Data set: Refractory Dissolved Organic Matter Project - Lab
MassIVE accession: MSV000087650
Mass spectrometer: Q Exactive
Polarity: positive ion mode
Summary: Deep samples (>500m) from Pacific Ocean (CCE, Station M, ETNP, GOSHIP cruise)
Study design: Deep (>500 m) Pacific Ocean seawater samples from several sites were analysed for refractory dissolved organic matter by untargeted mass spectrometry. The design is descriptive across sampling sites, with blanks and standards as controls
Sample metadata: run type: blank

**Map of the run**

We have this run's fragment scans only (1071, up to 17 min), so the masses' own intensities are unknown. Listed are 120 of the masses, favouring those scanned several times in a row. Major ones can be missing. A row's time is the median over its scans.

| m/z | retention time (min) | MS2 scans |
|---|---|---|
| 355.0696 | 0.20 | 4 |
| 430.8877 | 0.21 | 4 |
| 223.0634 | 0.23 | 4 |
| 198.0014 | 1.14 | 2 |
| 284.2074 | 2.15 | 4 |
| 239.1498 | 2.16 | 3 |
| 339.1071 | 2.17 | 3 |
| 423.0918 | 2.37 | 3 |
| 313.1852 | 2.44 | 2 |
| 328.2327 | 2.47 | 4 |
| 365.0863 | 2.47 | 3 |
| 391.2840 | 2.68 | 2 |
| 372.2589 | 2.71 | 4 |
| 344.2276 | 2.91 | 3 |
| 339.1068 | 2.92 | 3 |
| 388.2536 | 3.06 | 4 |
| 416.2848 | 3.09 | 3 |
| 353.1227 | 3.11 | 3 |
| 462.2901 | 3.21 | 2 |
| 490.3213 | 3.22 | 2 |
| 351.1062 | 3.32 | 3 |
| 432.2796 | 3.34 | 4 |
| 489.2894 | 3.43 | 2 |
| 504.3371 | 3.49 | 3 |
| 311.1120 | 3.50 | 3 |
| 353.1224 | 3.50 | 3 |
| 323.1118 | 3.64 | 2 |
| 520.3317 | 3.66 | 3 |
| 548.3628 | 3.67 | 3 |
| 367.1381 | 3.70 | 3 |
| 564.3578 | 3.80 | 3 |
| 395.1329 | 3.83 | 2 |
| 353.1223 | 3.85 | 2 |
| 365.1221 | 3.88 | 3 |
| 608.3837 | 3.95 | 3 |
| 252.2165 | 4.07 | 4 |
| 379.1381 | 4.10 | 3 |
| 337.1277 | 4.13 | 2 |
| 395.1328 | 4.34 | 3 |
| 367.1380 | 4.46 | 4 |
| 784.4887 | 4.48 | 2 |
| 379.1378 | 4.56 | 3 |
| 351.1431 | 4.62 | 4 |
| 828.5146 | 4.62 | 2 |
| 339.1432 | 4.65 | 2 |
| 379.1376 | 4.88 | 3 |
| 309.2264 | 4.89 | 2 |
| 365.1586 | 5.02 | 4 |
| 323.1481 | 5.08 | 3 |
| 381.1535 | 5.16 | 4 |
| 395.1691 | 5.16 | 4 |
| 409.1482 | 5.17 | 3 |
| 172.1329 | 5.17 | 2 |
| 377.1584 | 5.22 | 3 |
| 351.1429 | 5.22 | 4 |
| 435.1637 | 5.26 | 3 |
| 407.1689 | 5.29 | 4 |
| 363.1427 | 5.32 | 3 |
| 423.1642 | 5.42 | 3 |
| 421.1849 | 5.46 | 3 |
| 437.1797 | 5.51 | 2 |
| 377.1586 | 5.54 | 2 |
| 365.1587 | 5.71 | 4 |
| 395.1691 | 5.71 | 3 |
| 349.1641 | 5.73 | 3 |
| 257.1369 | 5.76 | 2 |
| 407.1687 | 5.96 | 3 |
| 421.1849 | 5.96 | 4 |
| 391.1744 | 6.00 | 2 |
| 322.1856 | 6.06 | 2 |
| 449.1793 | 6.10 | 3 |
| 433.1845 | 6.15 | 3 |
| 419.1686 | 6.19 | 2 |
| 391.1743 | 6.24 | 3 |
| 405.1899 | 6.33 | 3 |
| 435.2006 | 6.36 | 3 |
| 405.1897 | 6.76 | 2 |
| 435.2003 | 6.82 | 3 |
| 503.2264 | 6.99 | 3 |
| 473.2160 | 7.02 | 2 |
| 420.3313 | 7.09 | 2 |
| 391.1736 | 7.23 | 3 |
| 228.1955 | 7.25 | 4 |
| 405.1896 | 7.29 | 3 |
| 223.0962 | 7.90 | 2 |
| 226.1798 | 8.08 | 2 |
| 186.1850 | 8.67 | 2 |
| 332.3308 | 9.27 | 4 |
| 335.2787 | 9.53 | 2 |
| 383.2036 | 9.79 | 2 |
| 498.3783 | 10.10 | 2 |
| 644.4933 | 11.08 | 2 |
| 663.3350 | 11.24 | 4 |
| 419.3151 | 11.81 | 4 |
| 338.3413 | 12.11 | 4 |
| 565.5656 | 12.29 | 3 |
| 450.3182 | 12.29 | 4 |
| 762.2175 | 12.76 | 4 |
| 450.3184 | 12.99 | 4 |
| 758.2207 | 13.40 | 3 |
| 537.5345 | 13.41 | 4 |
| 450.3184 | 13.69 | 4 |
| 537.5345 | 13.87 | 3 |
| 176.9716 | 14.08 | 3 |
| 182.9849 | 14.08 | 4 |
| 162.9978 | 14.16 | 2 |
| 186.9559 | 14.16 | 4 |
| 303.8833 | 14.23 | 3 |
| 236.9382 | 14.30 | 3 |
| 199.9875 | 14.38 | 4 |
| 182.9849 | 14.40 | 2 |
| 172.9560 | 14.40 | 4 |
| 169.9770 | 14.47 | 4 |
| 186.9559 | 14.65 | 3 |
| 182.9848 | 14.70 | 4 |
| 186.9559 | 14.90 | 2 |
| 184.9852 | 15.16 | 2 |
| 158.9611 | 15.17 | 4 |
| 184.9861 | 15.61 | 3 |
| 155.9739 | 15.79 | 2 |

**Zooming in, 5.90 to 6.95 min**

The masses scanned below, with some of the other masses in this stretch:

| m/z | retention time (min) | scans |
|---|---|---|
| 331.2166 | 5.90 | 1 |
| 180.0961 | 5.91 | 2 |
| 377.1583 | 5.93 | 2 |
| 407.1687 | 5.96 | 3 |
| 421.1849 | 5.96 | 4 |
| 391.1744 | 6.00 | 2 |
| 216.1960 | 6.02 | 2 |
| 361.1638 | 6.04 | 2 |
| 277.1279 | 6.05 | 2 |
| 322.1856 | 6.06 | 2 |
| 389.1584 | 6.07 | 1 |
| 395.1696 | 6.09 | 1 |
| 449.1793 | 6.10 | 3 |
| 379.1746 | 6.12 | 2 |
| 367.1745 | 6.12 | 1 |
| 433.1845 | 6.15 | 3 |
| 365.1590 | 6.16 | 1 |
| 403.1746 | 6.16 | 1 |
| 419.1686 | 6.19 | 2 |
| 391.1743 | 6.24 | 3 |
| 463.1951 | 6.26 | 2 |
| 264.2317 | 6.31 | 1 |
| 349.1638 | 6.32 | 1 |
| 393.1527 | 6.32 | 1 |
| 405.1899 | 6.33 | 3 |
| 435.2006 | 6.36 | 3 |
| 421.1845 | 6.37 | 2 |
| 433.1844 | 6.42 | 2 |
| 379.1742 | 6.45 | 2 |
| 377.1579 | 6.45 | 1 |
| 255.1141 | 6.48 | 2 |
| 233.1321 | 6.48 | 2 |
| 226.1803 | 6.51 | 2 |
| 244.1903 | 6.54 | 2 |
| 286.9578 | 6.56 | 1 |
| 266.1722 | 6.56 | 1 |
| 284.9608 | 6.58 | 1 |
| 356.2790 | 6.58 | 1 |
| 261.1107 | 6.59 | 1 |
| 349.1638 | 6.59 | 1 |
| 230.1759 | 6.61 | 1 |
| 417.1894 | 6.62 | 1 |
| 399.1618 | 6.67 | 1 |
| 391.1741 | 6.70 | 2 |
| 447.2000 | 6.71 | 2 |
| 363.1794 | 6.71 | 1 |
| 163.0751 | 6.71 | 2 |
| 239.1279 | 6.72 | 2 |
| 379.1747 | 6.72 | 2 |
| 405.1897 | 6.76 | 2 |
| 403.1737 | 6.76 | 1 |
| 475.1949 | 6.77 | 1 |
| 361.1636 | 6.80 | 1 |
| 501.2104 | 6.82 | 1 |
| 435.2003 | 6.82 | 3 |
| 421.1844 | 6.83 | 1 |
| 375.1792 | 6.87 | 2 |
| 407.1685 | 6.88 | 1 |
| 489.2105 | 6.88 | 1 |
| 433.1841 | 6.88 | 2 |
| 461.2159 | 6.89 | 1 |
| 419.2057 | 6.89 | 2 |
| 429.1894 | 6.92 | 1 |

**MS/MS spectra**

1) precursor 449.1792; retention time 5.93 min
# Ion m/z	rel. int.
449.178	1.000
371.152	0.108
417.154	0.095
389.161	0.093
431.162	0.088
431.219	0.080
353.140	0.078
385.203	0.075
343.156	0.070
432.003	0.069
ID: The ion is C23H29O9+. This scan alone may not settle the call.

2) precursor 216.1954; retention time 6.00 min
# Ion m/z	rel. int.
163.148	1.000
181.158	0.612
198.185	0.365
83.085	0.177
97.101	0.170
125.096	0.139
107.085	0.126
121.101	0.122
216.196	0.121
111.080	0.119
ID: The ion is C12H26NO2+.
Peak formulas, by exact mass:
  83.085 C6H11+ loss of C6H15NO2
  97.101 C7H13+ loss of C5H13NO2
  107.085 C8H11+
  111.080 C7H11O+
  121.101 C9H13+
  163.148 C12H19+ loss of 2 H2O + NH3
  181.158 C12H21O+ loss of H2O + NH3
  198.185 C12H24NO+ loss of H2O
  216.196 C12H26NO2+ (precursor)

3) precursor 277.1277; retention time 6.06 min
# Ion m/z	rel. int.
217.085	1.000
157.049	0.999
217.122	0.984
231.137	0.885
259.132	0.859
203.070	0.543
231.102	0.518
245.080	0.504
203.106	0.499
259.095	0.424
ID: The ion is C12H21O7+. This scan alone may not settle the call.

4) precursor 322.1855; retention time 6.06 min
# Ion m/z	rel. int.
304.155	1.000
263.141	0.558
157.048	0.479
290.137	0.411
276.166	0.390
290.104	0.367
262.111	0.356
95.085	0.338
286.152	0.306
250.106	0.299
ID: By mass alone: 95.085 C7H11+. No confident formula. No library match.

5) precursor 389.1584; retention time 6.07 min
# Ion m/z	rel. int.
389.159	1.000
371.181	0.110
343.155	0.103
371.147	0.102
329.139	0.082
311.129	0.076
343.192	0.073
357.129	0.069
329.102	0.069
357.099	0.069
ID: The ion is C21H25O7+.

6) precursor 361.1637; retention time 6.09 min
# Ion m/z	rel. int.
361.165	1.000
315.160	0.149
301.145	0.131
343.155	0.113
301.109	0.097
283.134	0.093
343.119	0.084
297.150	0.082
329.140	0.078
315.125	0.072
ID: The ion is C20H25O6+. Possibly formed in the source.

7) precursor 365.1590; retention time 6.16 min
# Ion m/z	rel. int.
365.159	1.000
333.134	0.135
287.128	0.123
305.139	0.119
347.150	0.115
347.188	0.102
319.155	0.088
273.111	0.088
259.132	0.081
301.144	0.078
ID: The ion is C19H25O7+. This scan alone may not settle the call.

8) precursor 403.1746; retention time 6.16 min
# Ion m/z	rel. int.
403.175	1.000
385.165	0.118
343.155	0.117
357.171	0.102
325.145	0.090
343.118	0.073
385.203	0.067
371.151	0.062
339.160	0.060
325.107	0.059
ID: Best ion formula, uncertain: C22H27O7+. Possibly formed in the source.

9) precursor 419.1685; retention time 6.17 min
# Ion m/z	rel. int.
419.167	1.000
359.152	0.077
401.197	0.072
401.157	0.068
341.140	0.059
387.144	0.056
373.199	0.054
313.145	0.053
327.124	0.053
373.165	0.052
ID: The ion is C22H27O8+. This scan alone may not settle the call.

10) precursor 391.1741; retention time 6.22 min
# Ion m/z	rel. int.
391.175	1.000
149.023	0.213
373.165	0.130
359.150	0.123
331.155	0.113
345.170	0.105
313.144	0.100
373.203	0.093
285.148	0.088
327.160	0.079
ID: The ion is C21H27O7+. This scan alone may not settle the call.

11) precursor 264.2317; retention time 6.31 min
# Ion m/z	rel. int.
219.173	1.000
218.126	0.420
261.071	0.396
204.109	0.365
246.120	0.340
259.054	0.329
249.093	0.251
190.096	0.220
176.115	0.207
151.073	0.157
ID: Best ion formula, uncertain: C17H30NO+.

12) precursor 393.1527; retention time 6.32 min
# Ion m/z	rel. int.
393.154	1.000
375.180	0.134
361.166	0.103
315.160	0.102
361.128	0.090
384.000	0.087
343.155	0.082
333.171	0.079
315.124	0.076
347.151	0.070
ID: The ion is C20H25O8+. This scan alone may not settle the call.

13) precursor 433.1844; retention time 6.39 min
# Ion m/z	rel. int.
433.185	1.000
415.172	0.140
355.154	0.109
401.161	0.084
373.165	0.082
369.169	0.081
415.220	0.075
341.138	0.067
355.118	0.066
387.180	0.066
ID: Likely formula C23H28O8 ([M+H]+, ion C23H29O8+).

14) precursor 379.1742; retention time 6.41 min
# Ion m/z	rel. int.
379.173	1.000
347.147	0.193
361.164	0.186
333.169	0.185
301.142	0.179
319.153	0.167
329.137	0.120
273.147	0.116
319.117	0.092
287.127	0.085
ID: Likely formula C20H26O7 ([M+H]+, ion C20H27O7+).
Peak formulas, by exact mass:
  273.147 C17H21O3+ loss of C3H6O4
  287.127 C17H19O4+ loss of C3H8O3
  301.142 C18H21O4+ loss of C2H6O3
  319.117 C17H19O6+ loss of C3H8O
  319.153 C18H23O5+ loss of C2H4O2
  329.137 C19H21O5+
  333.169 C19H25O5+ loss of CH2O2
  347.147 C19H23O6+ loss of CH4O
  361.164 C20H25O6+ loss of H2O
  379.173 C20H27O7+ (precursor)

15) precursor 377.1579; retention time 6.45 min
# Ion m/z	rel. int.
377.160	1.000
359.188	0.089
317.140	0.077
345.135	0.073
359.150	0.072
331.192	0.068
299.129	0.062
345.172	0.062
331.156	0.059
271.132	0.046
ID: The ion is C20H25O7+. This scan alone may not settle the call.

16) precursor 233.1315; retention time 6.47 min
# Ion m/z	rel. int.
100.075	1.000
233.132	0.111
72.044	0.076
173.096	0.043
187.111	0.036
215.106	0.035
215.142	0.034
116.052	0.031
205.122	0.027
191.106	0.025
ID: Best ion formula, uncertain: C18H17+. This scan alone may not settle the call.

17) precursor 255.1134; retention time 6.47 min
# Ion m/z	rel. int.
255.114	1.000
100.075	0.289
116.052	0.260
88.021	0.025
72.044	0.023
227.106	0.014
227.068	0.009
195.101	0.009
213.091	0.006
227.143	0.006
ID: By mass alone: 100.075 C5H10NO+, 72.044 C3H6NO+. No confident formula. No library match.

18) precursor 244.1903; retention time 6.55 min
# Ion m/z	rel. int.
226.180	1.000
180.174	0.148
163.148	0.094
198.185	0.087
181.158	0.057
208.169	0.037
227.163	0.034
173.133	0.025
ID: Likely formula C13H25NO3 ([M+H]+, ion C13H26NO3+). Likely class: Fatty Acyls.
Possible structures for C13H25NO3 [M+H]+ (probability):
  13-amino-13-oxotridecanoic acid, NC(=O)CCCCCCCCCCCC(=O)O (in silico) 0.21
  something else 0.79
Peak formulas, by exact mass:
  163.148 C12H19+
  180.174 C12H22N+ loss of CH2O2 + H2O
  181.158 C12H21O+ loss of CH5NO2
  198.185 C12H24NO+ loss of CH2O2
  226.180 C13H24NO2+ loss of H2O

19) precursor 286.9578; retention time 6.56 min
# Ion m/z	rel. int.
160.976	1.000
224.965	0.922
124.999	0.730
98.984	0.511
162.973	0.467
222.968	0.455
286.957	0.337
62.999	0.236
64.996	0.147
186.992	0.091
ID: Best ion formula, uncertain: C6H13Cl3O4P+. The selected precursor is its M+2 isotope peak.

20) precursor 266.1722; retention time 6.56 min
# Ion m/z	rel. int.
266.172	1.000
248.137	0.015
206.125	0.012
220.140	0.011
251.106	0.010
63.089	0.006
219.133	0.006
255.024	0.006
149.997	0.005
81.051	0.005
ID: Elutes with scan 18, and together they fit one molecule, C13H25NO3, as [M+H]+ there and [M+Na]+ here. That would make the ion C13H25NNaO3+.

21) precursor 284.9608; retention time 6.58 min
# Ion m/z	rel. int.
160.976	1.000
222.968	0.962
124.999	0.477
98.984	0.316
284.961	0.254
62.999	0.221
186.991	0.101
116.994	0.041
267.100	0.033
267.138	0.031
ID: Level 2: Tris(2-chloroethyl) phosphate | C6H12Cl3O4P | [M+H]+ | O=P(OCCCl)(OCCCl)OCCCl No standard was run, so an isomer is possible.

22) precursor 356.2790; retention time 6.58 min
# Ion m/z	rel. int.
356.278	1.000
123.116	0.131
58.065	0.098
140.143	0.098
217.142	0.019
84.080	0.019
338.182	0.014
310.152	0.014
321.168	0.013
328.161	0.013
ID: Best ion formula, uncertain: C20H38NO4+. This scan alone may not settle the call.
Possible structures for C20H37NO4 [M+H]+ (probability):
  CCC(C)(CC(C)(C)C(=O)OC)C(=O)OC1CC(C)(C)NC(C)(C)C1 0.06
  CCCCCCCC(C(=O)OC)C(=O)OC1CC(C)(C)NC(C)(C)C1 0.05
  COC(=O)CCCCCCCCC(=O)OC1CC(C)(C)NC(C)(C)C1 (in silico) 0.05
  something else 0.84
Peak formulas, by exact mass:
  58.065 C3H8N+
  84.080 C5H10N+
  123.116 C9H15+
  140.143 C9H18N+
  217.142 C11H21O4+ loss of C9H17N
  356.278 C20H38NO4+ (precursor)

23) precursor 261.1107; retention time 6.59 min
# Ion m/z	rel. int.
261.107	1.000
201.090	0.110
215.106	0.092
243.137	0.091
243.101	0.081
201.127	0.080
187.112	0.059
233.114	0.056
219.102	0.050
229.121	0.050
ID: Best ion formula, uncertain: C15H17O4+. This scan alone may not settle the call.
Peak formulas, by exact mass:
  187.112 C13H15O+ loss of C2H2O3
  201.090 C13H13O2+ loss of C2H4O2
  215.106 C14H15O2+ loss of CH2O2
  243.101 C15H15O3+ loss of H2O

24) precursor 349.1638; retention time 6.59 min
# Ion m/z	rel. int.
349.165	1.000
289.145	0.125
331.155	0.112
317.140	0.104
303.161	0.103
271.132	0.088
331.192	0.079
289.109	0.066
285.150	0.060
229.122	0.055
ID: The ion is C19H25O6+. This scan alone may not settle the call.

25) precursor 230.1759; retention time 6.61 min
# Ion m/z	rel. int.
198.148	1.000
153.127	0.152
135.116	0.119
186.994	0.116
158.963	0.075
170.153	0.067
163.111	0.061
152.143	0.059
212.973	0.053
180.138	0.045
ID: Neutral losses: CH4O to 198.148. By mass alone: 170.153 C10H20NO+, 153.127 C10H17O+, 152.143 C10H18N+. No confident formula. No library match.

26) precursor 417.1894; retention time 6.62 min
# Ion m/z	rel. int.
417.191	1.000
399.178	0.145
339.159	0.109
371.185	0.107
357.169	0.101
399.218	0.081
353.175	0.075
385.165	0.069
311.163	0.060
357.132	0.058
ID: Best ion formula, uncertain: C23H29O7+.
Possible structures for C23H28O7 [M+H]+ (probability):
  COC(=O)C1C2=C(C(=O)C3(C)C(=O)CC(C)(O)C23)C23CCCC(C)(C)C2C1OC3=O 0.17
  something else 0.83
Peak formulas, by exact mass:
  311.163 C20H23O3+ loss of C3H6O4
  339.159 C21H23O4+ loss of C2H6O3
  357.132 C20H21O6+ loss of C3H8O
  371.185 C22H27O5+ loss of CH2O2
  399.178 C23H27O6+ loss of H2O
  417.191 C23H29O7+ (precursor)

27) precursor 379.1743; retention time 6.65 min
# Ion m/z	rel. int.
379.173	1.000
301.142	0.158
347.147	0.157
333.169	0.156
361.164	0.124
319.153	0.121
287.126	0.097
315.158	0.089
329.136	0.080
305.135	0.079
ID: Likely formula C20H26O7 ([M+H]+, ion C20H27O7+).
Peak formulas, by exact mass:
  287.126 C17H19O4+ loss of C3H8O3
  301.142 C18H21O4+ loss of C2H6O3
  315.158 C19H23O4+ loss of CH2O2 + H2O
  319.153 C18H23O5+ loss of C2H4O2
  329.136 C19H21O5+
  333.169 C19H25O5+ loss of CH2O2
  347.147 C19H23O6+ loss of CH4O
  361.164 C20H25O6+ loss of H2O
  379.173 C20H27O7+ (precursor)

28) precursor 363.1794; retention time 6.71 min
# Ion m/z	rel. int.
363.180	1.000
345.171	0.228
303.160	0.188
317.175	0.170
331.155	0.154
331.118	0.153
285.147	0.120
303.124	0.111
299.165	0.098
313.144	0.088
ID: The ion is C20H27O6+. This scan alone may not settle the call.

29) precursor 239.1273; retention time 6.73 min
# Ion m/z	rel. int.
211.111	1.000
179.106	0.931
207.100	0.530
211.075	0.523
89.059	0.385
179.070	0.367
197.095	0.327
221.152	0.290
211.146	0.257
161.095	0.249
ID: Likely formula C13H18O4 ([M+H]+, ion C13H19O4+).
Peak formulas, by exact mass:
  89.059 C4H9O2+ loss of C9H10O2
  161.095 C11H13O+ loss of C2H6O3
  179.070 C10H11O3+ loss of C3H8O
  179.106 C11H15O2+ loss of C2H4O2
  207.100 C12H15O3+ loss of CH4O

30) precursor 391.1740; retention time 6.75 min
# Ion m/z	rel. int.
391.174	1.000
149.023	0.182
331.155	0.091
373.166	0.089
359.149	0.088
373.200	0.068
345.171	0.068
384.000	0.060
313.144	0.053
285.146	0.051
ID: Likely formula C21H26O7 ([M+H]+, ion C21H27O7+).

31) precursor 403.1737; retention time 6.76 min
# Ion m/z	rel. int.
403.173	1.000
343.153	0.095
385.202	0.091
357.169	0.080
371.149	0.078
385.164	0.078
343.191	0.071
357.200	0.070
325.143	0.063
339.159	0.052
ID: Likely formula C22H26O7 ([M+H]+, ion C22H27O7+).

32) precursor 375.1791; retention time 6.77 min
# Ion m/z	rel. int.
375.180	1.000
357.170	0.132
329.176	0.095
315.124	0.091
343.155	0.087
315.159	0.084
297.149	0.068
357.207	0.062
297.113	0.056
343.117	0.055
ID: Best ion formula, uncertain: C21H27O6+.

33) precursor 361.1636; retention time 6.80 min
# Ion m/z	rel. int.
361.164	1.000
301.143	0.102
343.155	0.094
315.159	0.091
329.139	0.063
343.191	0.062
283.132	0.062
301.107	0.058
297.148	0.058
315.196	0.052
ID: Comes out with scan 27, and the two masses fit one molecule, C20H26O7, as [M+H]+ there and [M+H-H2O]+ here. So this ion is probably C20H25O6+.

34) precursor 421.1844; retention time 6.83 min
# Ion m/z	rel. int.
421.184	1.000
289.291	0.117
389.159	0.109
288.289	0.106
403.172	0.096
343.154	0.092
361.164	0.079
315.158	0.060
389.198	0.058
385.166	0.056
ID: Best ion formula, uncertain: C22H29O8+.

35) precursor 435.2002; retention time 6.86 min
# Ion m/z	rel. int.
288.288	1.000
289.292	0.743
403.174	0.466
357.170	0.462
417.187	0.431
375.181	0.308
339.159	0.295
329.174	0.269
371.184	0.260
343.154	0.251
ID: Neutral losses: CH2O2 + H2O to 371.184. No confident formula. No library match.

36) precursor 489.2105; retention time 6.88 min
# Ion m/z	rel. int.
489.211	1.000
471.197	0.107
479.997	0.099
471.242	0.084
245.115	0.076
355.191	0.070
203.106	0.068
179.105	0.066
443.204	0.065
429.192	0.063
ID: Best ion formula, uncertain: C26H33O9+.

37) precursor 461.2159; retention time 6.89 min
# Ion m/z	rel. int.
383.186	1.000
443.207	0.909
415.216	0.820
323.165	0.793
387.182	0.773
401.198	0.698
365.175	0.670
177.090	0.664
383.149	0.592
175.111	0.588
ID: The ion is C25H33O8+.

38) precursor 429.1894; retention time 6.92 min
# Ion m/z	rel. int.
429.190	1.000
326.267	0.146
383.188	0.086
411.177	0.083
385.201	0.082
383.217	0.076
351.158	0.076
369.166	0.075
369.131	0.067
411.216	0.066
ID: Best ion formula, uncertain: C24H29O7+. This scan alone may not settle the call.

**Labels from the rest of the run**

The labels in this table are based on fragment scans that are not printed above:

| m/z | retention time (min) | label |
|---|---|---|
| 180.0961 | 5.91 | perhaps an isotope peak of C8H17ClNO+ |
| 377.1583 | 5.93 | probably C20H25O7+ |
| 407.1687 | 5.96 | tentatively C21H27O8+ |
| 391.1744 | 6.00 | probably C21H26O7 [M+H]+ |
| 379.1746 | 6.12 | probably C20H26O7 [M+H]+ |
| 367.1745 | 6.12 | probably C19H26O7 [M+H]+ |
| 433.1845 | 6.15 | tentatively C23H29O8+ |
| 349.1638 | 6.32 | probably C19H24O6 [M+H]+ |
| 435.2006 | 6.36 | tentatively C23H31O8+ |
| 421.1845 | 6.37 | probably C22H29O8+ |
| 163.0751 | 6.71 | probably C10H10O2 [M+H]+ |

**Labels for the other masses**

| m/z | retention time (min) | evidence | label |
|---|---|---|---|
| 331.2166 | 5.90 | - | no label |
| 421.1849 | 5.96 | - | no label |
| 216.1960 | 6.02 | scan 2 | C12H26NO2+ |
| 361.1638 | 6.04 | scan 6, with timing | probably [M+H-H2O]+ of the molecule that gives 379.1746 (C20H26O7) |
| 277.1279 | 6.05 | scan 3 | probably C12H21O7+ |
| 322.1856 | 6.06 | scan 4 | no label |
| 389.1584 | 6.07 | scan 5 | probably C21H25O7+ |
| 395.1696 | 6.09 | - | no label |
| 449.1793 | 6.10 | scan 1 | probably C23H29O9+ |
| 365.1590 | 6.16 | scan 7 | probably C19H25O7+ |
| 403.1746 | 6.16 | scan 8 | tentatively C22H27O7+ |
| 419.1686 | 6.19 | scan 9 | probably C22H27O8+ |
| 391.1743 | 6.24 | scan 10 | probably C21H27O7+ |
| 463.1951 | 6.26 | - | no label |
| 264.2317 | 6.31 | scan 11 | tentatively C17H30NO+ |
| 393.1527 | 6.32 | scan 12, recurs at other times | probably C20H25O8+ (perhaps background, or a peak's tail) |
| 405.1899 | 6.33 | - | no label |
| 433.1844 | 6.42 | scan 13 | probably C23H28O8 [M+H]+ |
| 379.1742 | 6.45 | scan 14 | probably C20H26O7 [M+H]+ |
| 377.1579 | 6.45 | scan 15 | probably C20H25O7+ |
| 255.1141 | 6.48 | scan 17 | no label |
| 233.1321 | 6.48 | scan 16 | tentatively C18H17+ |
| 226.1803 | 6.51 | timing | probably [M+H-H2O]+ of the molecule that gives 244.1903 (C13H25NO3) |
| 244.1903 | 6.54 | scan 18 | probably C13H25NO3 [M+H]+ |
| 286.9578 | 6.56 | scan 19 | perhaps an isotope peak of C6H13Cl3O4P+ |
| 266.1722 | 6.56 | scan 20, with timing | probably [M+Na]+ of the molecule that gives 244.1903 (C13H25NO3) |
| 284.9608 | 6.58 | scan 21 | putatively Tris(2-chloroethyl) phosphate, C6H12Cl3O4P [M+H]+, usually a lab contaminant |
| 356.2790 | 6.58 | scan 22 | tentatively C20H38NO4+ |
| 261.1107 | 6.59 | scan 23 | tentatively C15H17O4+ |
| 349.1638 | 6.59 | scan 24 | probably C19H25O6+ |
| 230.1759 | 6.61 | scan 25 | no label |
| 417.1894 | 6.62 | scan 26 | tentatively C23H29O7+ |
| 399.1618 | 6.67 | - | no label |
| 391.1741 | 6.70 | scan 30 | probably C21H26O7 [M+H]+ |
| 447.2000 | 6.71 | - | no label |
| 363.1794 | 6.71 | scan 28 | probably C20H27O6+ |
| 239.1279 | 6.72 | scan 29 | probably C13H18O4 [M+H]+ |
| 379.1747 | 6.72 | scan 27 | probably C20H26O7 [M+H]+ |
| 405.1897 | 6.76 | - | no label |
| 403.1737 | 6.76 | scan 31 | probably C22H26O7 [M+H]+ |
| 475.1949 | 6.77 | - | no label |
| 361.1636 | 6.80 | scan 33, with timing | probably [M+H-H2O]+ of the molecule that gives 379.1747 (C20H26O7) |
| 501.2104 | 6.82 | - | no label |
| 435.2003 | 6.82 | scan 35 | no label |
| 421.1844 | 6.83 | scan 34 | tentatively C22H29O8+ |
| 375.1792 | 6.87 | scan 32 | tentatively C21H27O6+ |
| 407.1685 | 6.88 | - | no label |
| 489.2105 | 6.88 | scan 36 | tentatively C26H33O9+ |
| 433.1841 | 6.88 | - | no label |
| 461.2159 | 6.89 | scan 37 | probably C25H33O8+ |
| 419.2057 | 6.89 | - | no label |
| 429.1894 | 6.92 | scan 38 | tentatively C24H29O7+ |

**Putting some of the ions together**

- At 6.12 min, 2 masses probably come from one molecule, C20H26O7: 379.1746 [M+H]+ and 361.1638 [M+H-H2O]+.
- At 6.54 min, 3 masses probably come from one molecule, C13H25NO3: 244.1903 [M+H]+, 266.1722 [M+Na]+ and 226.1803 [M+H-H2O]+.
- At 6.72 min, 2 masses probably come from one molecule, C20H26O7: 379.1747 [M+H]+ and 361.1636 [M+H-H2O]+.